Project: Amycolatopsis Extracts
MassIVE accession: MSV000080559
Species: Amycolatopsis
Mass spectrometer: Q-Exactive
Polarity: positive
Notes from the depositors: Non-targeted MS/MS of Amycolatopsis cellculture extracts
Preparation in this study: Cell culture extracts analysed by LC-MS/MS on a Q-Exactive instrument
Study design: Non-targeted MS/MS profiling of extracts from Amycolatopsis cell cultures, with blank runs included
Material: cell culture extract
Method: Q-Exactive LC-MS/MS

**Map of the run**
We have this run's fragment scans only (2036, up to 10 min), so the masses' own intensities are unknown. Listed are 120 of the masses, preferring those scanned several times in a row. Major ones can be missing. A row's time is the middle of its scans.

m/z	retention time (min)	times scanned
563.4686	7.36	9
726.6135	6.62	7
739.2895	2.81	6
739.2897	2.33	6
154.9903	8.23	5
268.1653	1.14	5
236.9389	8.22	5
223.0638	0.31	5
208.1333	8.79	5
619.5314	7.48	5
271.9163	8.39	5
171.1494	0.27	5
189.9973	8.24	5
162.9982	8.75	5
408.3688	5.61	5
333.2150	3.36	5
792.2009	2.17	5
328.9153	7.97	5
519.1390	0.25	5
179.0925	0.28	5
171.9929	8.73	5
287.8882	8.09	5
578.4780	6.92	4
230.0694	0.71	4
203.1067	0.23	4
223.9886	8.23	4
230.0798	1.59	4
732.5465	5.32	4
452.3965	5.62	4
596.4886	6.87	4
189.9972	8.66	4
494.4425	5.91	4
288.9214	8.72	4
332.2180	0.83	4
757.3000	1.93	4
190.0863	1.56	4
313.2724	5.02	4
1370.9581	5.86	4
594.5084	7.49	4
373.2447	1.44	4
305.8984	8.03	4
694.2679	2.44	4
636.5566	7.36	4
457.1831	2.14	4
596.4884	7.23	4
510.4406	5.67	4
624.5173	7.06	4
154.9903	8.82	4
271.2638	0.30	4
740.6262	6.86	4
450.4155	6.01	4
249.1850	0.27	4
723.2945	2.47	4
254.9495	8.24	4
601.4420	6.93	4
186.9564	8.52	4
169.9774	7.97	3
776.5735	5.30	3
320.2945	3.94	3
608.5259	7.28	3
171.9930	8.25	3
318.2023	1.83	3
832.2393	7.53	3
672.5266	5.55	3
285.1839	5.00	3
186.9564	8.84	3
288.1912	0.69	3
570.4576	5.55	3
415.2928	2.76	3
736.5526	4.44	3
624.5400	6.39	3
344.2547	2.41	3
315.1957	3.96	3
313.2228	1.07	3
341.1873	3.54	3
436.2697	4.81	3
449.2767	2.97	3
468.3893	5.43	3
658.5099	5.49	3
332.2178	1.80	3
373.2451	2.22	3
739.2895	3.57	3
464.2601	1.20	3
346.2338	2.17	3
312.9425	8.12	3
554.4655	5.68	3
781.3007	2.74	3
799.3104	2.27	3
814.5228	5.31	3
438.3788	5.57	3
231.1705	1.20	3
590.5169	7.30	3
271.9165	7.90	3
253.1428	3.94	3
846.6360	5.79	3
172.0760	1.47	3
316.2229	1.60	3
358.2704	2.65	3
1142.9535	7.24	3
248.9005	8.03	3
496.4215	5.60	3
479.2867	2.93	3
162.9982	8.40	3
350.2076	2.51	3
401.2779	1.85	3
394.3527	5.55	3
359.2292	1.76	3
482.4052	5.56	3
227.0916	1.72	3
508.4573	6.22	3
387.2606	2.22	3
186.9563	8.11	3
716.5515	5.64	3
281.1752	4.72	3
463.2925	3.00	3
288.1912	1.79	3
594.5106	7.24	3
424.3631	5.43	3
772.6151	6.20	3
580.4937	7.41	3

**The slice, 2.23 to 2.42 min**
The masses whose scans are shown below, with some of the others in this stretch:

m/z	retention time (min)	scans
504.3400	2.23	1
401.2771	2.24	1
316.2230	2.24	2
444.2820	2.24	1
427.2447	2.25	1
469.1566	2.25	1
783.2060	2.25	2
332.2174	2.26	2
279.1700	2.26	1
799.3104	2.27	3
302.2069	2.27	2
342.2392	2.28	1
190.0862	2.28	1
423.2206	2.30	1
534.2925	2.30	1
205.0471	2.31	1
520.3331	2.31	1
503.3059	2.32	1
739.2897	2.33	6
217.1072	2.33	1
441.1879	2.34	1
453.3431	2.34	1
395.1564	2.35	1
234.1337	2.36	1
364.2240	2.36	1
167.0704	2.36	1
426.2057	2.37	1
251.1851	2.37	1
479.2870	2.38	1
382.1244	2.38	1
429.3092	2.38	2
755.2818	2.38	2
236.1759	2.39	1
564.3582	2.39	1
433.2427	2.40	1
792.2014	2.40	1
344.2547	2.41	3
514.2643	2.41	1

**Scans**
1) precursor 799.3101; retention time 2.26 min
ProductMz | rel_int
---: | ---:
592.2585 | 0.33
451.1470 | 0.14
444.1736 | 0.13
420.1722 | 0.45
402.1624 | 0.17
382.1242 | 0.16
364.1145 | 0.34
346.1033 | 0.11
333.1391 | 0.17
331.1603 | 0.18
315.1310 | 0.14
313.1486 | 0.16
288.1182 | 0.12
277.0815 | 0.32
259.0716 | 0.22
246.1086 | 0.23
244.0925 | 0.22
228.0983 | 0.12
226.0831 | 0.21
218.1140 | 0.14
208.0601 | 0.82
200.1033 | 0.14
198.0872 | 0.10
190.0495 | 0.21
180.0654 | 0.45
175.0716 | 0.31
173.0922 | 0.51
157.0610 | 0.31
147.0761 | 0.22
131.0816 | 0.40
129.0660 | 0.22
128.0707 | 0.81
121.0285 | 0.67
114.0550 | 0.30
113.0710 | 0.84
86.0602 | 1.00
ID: Small ions: 173.0922 C7H13N2O3+, 157.0610 C6H9N2O3+, 147.0761 C5H11N2O3+, 131.0816 C5H11N2O2+, 129.0660 C5H9N2O2+, 128.0707 C6H10NO2+, 114.0550 C5H8NO2+, 113.0710 C5H9N2O+, 86.0602 C4H8NO+.

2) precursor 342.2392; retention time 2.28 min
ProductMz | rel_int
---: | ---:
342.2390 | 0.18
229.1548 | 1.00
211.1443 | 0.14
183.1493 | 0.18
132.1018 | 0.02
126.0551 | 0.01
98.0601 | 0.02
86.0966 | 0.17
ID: [M+H]+, C17H31N3O4, CCC(C)C(N)C(=O)N1CCCC1C(=O)NC(C(=O)O)C(C)CC, diprotin A [level 2] A positional isomer or stereoisomer could give the same spectrum. Compound class: Carboxylic acids and derivatives.
Peak assignments: 86.0966 = C5H12N+; 98.0601 = C5H8NO+; 126.0551 = C6H8NO2+; 132.1018 = C6H14NO2+; 183.1493 = C10H19N2O+ (loss of C7H13NO3); 211.1443 = C11H19N2O2+ (loss of C6H13NO2); 229.1548 = C11H21N2O3+ (loss of C6H11NO); 342.2390 = C17H32N3O4+ precursor

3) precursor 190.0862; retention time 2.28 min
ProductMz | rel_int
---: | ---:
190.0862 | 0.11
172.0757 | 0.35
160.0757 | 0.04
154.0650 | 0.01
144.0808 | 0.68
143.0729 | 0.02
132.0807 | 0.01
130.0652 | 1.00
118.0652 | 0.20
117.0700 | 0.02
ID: Level 3: related to the [M+H]+ ion of Indolelactic acid, O=C(O)C(O)Cc1c[nH]c2ccccc12, with -O (-15.9949 Da). Ion C11H12NO2+, neutral C11H11NO2. The scaffold is a hypothesis.
Peak assignments: 117.0700 = C9H9+ (loss of C2H3NO2); 118.0652 = C8H8N+ (loss of C3H4O2); 130.0652 = C9H8N+ (loss of C2H4O2); 132.0807 = C9H10N+ (loss of C2H2O2); 144.0808 = C10H10N+ (loss of CH2O2); 154.0650 = C11H8N+ (loss of 2 H2O); 160.0757 = C10H10NO+ (loss of CH2O); 172.0757 = C11H10NO+ (loss of H2O); 190.0862 = C11H12NO2+ precursor

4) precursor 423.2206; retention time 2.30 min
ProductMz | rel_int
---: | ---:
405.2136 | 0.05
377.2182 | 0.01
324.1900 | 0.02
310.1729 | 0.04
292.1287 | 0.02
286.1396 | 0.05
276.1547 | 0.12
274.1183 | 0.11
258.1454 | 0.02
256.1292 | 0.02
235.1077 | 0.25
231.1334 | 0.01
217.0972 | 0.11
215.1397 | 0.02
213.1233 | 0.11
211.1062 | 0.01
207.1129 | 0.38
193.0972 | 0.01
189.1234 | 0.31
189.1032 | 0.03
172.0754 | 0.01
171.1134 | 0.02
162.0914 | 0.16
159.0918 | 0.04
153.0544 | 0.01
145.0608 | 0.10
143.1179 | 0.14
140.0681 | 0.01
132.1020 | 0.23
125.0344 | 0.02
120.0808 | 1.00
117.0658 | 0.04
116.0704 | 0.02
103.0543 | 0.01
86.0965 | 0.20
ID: Small ions: 145.0608 C5H9N2O3+, 120.0808 C8H10N+, 86.0965 C5H12N+. Tentative formulas, best first: C15H31N6O8+ 0.14.

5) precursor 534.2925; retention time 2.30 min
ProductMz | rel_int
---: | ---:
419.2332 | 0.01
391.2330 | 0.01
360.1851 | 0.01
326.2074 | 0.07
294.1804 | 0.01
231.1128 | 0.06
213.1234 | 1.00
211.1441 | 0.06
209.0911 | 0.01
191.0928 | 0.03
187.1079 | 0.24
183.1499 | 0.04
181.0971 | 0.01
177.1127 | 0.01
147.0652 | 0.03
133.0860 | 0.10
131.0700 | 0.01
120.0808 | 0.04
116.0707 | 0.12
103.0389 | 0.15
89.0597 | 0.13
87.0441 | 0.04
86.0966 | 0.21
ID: Likely formula C26H39N5O7 ([M+H]+, ion C26H40N5O7+).
Peak assignments: 86.0966 = C5H12N+; 87.0441 = C4H7O2+; 103.0389 = C4H7O3+; 116.0707 = C5H10NO2+; 120.0808 = C8H10N+; 187.1079 = C8H15N2O3+; 211.1441 = C11H19N2O2+; 213.1234 = C10H17N2O3+; 231.1128 = C13H15N2O2+; 326.2074 = C16H28N3O4+

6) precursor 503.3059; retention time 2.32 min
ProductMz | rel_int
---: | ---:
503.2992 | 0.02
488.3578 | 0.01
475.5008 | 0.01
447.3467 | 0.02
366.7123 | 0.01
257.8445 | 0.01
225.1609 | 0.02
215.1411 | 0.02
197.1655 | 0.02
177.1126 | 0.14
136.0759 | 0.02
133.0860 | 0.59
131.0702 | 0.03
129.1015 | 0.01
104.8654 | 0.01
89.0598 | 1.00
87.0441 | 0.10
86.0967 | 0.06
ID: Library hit: undecaethylene glycol; C22H46O12; [M+H]+; OCCOCCOCCOCCOCCOCCOCCOCCOCCOCCOCCO. A positional isomer or stereoisomer could give the same spectrum.
Peak assignments: 87.0441 = C4H7O2+; 89.0598 = C4H9O2+ (piece *CCOCCO); 131.0702 = C6H11O3+; 133.0860 = C6H13O3+ (piece *CCOCCOCCO); 177.1126 = C8H17O4+ (piece *CCOCCOCCOCCO)

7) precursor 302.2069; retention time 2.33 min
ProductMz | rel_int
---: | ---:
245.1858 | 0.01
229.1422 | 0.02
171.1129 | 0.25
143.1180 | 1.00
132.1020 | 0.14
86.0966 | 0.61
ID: Likely formula C14H27N3O4 ([M+H]+, ion C14H28N3O4+).
Ranked candidates for C14H27N3O4 [M+H]+: Gly-Ile-Ile, CCC(C)C(NC(=O)C(NC(=O)CN)C(C)CC)C(=O)O, p=0.17; Gly-Leu-Ile, CCC(C)C(NC(=O)C(CC(C)C)NC(=O)CN)C(=O)O, p=0.05; Gly-Ile-Leu, CCC(C)C(NC(=O)CN)C(=O)NC(CC(C)C)C(=O)O, p=0.04; not listed, p=0.74
Peak assignments: 86.0966 = C5H12N+; 132.1020 = C6H14NO2+ (loss of C8H14N2O2); 143.1180 = C7H15N2O+ (loss of C7H13NO3); 171.1129 = C8H15N2O2+ (loss of C6H13NO2)

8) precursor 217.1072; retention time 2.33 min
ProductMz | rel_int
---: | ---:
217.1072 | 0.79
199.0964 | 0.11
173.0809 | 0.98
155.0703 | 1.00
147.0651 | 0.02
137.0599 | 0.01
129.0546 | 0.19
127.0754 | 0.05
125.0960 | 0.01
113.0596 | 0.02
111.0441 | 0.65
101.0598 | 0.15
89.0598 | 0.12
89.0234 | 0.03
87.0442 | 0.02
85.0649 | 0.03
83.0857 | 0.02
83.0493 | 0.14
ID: The ion is C10H17O5+.
Peak assignments: 83.0493 = C5H7O+ (loss of C5H10O4); 89.0598 = C4H9O2+ (loss of C6H8O3); 101.0598 = C5H9O2+ (loss of C5H8O3); 111.0441 = C6H7O2+ (loss of C4H10O3); 127.0754 = C7H11O2+ (loss of C3H6O3); 129.0546 = C6H9O3+ (loss of C4H8O2); 155.0703 = C8H11O3+ (loss of C2H6O2); 173.0809 = C8H13O4+ (loss of C2H4O); 199.0964 = C10H15O4+ (loss of H2O); 217.1072 = C10H17O5+ precursor

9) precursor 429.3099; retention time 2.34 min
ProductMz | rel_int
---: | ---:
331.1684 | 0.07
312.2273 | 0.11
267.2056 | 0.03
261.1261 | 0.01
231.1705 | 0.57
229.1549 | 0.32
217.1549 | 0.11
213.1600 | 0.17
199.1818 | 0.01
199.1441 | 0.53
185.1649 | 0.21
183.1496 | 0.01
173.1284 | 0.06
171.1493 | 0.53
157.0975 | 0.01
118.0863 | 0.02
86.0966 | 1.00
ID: Likely formula C21H40N4O5 ([M+H]+, ion C21H41N4O5+).
Ranked candidates for C21H40N4O5 [M+H]+: CC(C)CC(NC(=O)C(NC(=O)C(N)C(C)C)C(C)C)C(=O)NC(C(=O)O)C(C)C (in silico), p=0.09; CCC(C)C(NC(=O)C(NC(=O)C(N)C(C)C)C(C)C)C(=O)NC(C(=O)O)C(C)C (in silico), p=0.03; not listed, p=0.88
Peak assignments: 86.0966 = C5H12N+; 171.1493 = C9H19N2O+; 173.1284 = C8H17N2O2+; 185.1649 = C10H21N2O+; 199.1441 = C10H19N2O2+; 213.1600 = C11H21N2O2+; 217.1549 = C10H21N2O3+; 229.1549 = C11H21N2O3+; 231.1705 = C11H23N2O3+ (loss of C10H18N2O2); 312.2273 = C16H30N3O3+ (loss of C5H11NO2)

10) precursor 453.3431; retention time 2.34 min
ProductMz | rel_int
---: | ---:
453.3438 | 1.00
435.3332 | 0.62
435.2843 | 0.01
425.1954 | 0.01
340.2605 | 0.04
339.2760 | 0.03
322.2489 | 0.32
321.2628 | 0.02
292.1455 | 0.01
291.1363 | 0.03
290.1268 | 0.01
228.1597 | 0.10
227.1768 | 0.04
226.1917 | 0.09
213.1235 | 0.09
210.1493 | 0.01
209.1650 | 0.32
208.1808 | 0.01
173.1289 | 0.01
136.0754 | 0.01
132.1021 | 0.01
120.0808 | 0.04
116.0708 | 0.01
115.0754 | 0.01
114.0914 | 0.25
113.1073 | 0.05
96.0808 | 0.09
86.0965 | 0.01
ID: The ion is C24H45N4O4+. Class: Lactams.
Peak assignments: 96.0808 = C6H10N+; 113.1073 = C6H13N2+; 114.0914 = C6H12NO+; 120.0808 = C8H10N+; 209.1650 = C12H21N2O+; 213.1235 = C10H17N2O3+; 226.1917 = C12H24N3O+; 227.1768 = C12H23N2O2+; 228.1597 = C12H22NO3+; 322.2489 = C18H32N3O2+ (loss of C6H13NO2); 339.2760 = C18H35N4O2+ (loss of C6H10O2); 340.2605 = C18H34N3O3+ (loss of C6H11NO); 435.3332 = C24H43N4O3+ (loss of H2O); 453.3438 = C24H45N4O4+ precursor

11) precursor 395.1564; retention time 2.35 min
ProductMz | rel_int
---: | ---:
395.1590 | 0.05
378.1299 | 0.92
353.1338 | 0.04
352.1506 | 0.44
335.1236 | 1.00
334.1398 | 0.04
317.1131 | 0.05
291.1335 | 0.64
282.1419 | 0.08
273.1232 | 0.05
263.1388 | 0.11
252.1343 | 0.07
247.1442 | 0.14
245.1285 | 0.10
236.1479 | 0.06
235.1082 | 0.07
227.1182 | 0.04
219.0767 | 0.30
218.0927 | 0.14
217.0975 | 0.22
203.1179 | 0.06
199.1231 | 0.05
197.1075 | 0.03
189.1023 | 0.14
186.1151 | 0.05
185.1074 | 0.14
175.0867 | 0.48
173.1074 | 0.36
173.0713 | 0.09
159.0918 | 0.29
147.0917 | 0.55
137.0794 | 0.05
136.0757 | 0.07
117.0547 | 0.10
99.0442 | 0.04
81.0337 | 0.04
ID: The ion is C17H23N4O7+.
Peak assignments: 81.0337 = C5H5O+; 117.0547 = C5H9O3+; 136.0757 = C8H10NO+; 147.0917 = C9H11N2+; 159.0918 = C10H11N2+; 173.0713 = C10H9N2O+; 173.1074 = C11H13N2+; 175.0867 = C10H11N2O+; 185.1074 = C12H13N2+; 189.1023 = C11H13N2O+; 199.1231 = C13H15N2+ (loss of C4H8N2O7); 203.1179 = C12H15N2O+ (loss of C5H8N2O6); 217.0975 = C12H13N2O2+ (loss of C5H10N2O5); 218.0927 = C11H12N3O2+ (loss of C6H11NO5); 219.0767 = C11H11N2O3+ (loss of C6H12N2O4); 227.1182 = C14H15N2O+ (loss of C3H8N2O6); 235.1082 = C12H15N2O3+ (loss of C5H8N2O4); 245.1285 = C14H17N2O2+ (loss of C3H6N2O5); 247.1442 = C14H19N2O2+ (loss of C3H4N2O5); 252.1343 = C12H18N3O3+ (loss of C5H5NO4); 263.1388 = C14H19N2O3+ (loss of C3H4N2O4); 273.1232 = C15H17N2O3+ (loss of C2H6N2O4); 291.1335 = C15H19N2O4+ (loss of C2H4N2O3); 317.1131 = C16H17N2O5+ (loss of CH6N2O2); 334.1398 = C16H20N3O5+ (loss of CH3NO2); 335.1236 = C16H19N2O6+ (loss of CH4N2O); 352.1506 = C16H22N3O6+ (loss of HNCO); 378.1299 = C17H20N3O7+ (loss of NH3); 395.1590 = C17H23N4O7+ precursor

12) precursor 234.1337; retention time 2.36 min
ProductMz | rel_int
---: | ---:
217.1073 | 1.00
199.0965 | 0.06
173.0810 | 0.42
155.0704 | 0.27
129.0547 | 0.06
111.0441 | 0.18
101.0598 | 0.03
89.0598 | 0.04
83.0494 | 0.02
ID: The ion is C10H20NO5+.
Peak assignments: 111.0441 = C6H7O2+; 129.0547 = C6H9O3+ (loss of C4H11NO2); 155.0704 = C8H11O3+; 173.0810 = C8H13O4+ (loss of C2H7NO); 199.0965 = C10H15O4+ (loss of H2O + NH3); 217.1073 = C10H17O5+ (loss of NH3)

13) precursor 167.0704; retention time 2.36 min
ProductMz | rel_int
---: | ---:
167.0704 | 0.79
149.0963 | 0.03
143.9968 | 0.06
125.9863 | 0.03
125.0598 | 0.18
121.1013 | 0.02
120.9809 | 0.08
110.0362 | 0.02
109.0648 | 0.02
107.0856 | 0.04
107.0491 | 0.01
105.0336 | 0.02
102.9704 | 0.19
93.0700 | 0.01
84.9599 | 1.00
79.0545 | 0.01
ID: Likely formula C9H10O3 ([M+H]+, ion C9H11O3+). Some main peaks are unassigned, so the spectrum may be mixed.

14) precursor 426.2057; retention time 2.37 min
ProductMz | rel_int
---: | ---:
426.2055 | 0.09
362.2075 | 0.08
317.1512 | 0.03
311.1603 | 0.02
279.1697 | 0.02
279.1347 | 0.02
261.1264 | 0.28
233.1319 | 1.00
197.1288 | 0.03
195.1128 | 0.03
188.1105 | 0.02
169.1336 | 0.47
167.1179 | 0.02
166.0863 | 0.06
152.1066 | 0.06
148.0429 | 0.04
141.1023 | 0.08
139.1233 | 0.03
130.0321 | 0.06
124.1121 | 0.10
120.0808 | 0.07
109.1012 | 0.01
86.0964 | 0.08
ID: Likely formula C20H31N3O5S ([M+H]+, ion C20H32N3O5S+).
Peak assignments: 86.0964 = C5H12N+; 120.0808 = C8H10N+; 124.1121 = C8H14N+; 130.0321 = C5H8NOS+; 141.1023 = C7H13N2O+; 148.0429 = C5H10NO2S+; 152.1066 = C9H14NO+; 166.0863 = C9H12NO2+; 169.1336 = C9H17N2O+; 362.2075 = C19H28N3O4+ (loss of CH4OS); 426.2055 = C20H32N3O5S+ precursor

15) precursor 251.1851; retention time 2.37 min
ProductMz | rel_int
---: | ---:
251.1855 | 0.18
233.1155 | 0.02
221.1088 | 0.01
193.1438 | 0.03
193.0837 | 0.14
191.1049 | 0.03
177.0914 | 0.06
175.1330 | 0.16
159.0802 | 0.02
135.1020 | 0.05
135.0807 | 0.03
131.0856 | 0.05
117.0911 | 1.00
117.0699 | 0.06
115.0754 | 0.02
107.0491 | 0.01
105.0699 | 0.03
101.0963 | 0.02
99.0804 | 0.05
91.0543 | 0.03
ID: Likely formula C12H26O5 ([M+H]+, ion C12H27O5+). Class: Organooxygen compounds.
Ranked candidates for C12H26O5 [M+H]+: CC(O)COCC(C)OC(C)COCC(C)O, p=0.29; Tetrapropylene glycol, CC(O)COC(C)COC(C)COC(C)CO, p=0.18; CC(O)COC(C)COCC(C)OCC(C)O, p=0.17; 1-[2-[2-(2-hydroxypropoxy)propoxy]propoxy]propan-2-ol, CC(O)COCC(C)OCC(C)OCC(C)O, p=0.09; 3-[3-[3-(3-hydroxypropoxy)propoxy]propoxy]propan-1-ol, OCCCOCCCOCCCOCCCO, p=0.09; not listed, p=0.18
Peak assignments: 99.0804 = C6H11O+; 117.0699 = C9H9+; 117.0911 = C6H13O2+ (loss of C6H14O3); 131.0856 = C10H11+; 135.1020 = C6H15O3+ (loss of C6H12O2); 175.1330 = C9H19O3+ (loss of C3H8O2); 251.1855 = C12H27O5+ precursor

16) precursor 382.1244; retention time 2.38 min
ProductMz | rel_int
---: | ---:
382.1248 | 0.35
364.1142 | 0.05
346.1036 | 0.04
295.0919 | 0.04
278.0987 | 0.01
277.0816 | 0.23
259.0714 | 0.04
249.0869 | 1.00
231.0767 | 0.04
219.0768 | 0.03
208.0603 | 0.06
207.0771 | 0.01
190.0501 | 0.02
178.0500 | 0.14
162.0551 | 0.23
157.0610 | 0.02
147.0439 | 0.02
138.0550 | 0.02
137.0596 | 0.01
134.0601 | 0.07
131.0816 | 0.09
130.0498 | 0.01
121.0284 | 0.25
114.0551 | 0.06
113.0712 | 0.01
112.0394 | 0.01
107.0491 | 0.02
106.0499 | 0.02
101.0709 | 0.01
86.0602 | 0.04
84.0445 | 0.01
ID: Likely formula C16H19N3O8 ([M+H]+, ion C16H20N3O8+). Class: Carboxylic acids and derivatives.
Ranked candidates for C16H19N3O8 [M+H]+: O=C(NC(CO)C(=O)NC(CO)C(=O)O)C1COC(c2ccccc2O)=N1 (in silico), p=0.16; not listed, p=0.84
Peak assignments: 86.0602 = C4H8NO+; 114.0551 = C5H8NO2+; 121.0284 = C7H5O2+; 131.0816 = C5H11N2O2+; 134.0601 = C8H8NO+; 162.0551 = C9H8NO2+; 178.0500 = C9H8NO3+; 208.0603 = C10H10NO4+ (loss of C6H10N2O4); 249.0869 = C12H13N2O4+ (loss of C4H7NO4); 277.0816 = C13H13N2O5+ (loss of C3H7NO3); 295.0919 = C13H15N2O6+ (loss of C3H5NO2); 364.1142 = C16H18N3O7+ (loss of H2O); 382.1248 = C16H20N3O8+ precursor

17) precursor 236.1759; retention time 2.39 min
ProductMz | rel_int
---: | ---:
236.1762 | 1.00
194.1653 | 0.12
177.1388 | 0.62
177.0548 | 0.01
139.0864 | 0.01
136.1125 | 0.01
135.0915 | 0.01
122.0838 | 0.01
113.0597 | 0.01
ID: The ion is C13H22N3O+.
Peak assignments: 177.1388 = C11H17N2+ (loss of C2H5NO); 194.1653 = C11H20N3+ (loss of C2H2O); 236.1762 = C13H22N3O+ precursor

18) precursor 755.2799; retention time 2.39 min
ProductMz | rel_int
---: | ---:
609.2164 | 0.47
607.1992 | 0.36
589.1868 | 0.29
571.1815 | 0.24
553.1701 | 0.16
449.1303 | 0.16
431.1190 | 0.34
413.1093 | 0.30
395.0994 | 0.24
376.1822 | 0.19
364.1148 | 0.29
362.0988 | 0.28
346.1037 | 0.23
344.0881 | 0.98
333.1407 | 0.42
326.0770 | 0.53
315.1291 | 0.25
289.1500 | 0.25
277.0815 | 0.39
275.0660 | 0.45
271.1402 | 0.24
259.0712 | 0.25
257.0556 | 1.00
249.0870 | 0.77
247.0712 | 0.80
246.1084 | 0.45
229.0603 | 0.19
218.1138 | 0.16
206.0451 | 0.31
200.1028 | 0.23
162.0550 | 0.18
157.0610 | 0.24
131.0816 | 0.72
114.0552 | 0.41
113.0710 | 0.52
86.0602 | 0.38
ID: Likely formula C30H42N8O15 ([M+H]+, ion C30H43N8O15+).
Peak assignments: 86.0602 = C4H8NO+; 113.0710 = C5H9N2O+; 114.0552 = C5H8NO2+; 131.0816 = C5H11N2O2+; 157.0610 = C6H9N2O3+; 162.0550 = C9H8NO2+; 200.1028 = C8H14N3O3+; 206.0451 = C10H8NO4+; 218.1138 = C8H16N3O4+; 229.0603 = C12H9N2O3+; 246.1084 = C9H16N3O5+; 247.0712 = C12H11N2O4+; 249.0870 = C12H13N2O4+; 257.0556 = C13H9N2O4+; 259.0712 = C13H11N2O4+; 275.0660 = C13H11N2O5+; 277.0815 = C13H13N2O5+; 289.1500 = C11H21N4O5+; 326.0770 = C16H12N3O5+

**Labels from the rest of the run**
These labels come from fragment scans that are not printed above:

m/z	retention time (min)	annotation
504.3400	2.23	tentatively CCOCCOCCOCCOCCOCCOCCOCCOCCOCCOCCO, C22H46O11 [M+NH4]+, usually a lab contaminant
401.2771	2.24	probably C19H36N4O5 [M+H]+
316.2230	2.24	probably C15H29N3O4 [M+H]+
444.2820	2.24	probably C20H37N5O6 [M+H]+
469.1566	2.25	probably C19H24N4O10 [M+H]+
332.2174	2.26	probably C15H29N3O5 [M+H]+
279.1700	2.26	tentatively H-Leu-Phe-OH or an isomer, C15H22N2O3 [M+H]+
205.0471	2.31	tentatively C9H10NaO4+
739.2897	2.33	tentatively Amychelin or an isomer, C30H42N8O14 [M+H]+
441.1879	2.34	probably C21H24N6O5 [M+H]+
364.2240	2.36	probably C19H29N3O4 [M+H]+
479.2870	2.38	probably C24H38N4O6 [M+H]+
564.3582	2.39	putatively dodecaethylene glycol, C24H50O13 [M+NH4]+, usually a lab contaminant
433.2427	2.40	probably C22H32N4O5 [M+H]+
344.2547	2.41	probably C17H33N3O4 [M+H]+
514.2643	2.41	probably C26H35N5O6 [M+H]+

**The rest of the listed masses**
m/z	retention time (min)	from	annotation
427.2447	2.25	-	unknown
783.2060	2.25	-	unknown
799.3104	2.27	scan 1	unknown
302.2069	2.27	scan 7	probably C14H27N3O4 [M+H]+
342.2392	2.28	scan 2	putatively diprotin A or an isomer, C17H31N3O4 [M+H]+
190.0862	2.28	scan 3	probably C11H11NO2 [M+H]+
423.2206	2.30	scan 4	unknown
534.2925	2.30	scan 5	probably C26H39N5O7 [M+H]+
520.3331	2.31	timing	probably [M+NH4]+ of the molecule that gives 503.3059 (putatively undecaethylene glycol), usually a lab contaminant
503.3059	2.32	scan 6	putatively undecaethylene glycol, C22H46O12 [M+H]+, usually a lab contaminant
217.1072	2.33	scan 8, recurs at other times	C10H17O5+ (perhaps background, or a peak's tail)
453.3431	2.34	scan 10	C24H45N4O4+
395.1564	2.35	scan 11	C17H23N4O7+
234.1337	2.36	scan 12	C10H20NO5+
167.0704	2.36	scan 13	probably C9H10O3 [M+H]+ (the spectrum may be mixed)
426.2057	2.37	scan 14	probably C20H31N3O5S [M+H]+
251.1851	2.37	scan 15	probably C12H26O5 [M+H]+
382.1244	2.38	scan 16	probably C16H19N3O8 [M+H]+
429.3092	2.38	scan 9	probably C21H40N4O5 [M+H]+
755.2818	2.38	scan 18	probably C30H42N8O15 [M+H]+
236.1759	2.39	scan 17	C13H22N3O+
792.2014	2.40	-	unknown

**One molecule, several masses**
- At 2.32 min, 2 masses probably come from one molecule, putatively undecaethylene glycol (C22H46O12), usually a lab contaminant: 503.3059 [M+H]+ and 520.3331 [M+NH4]+.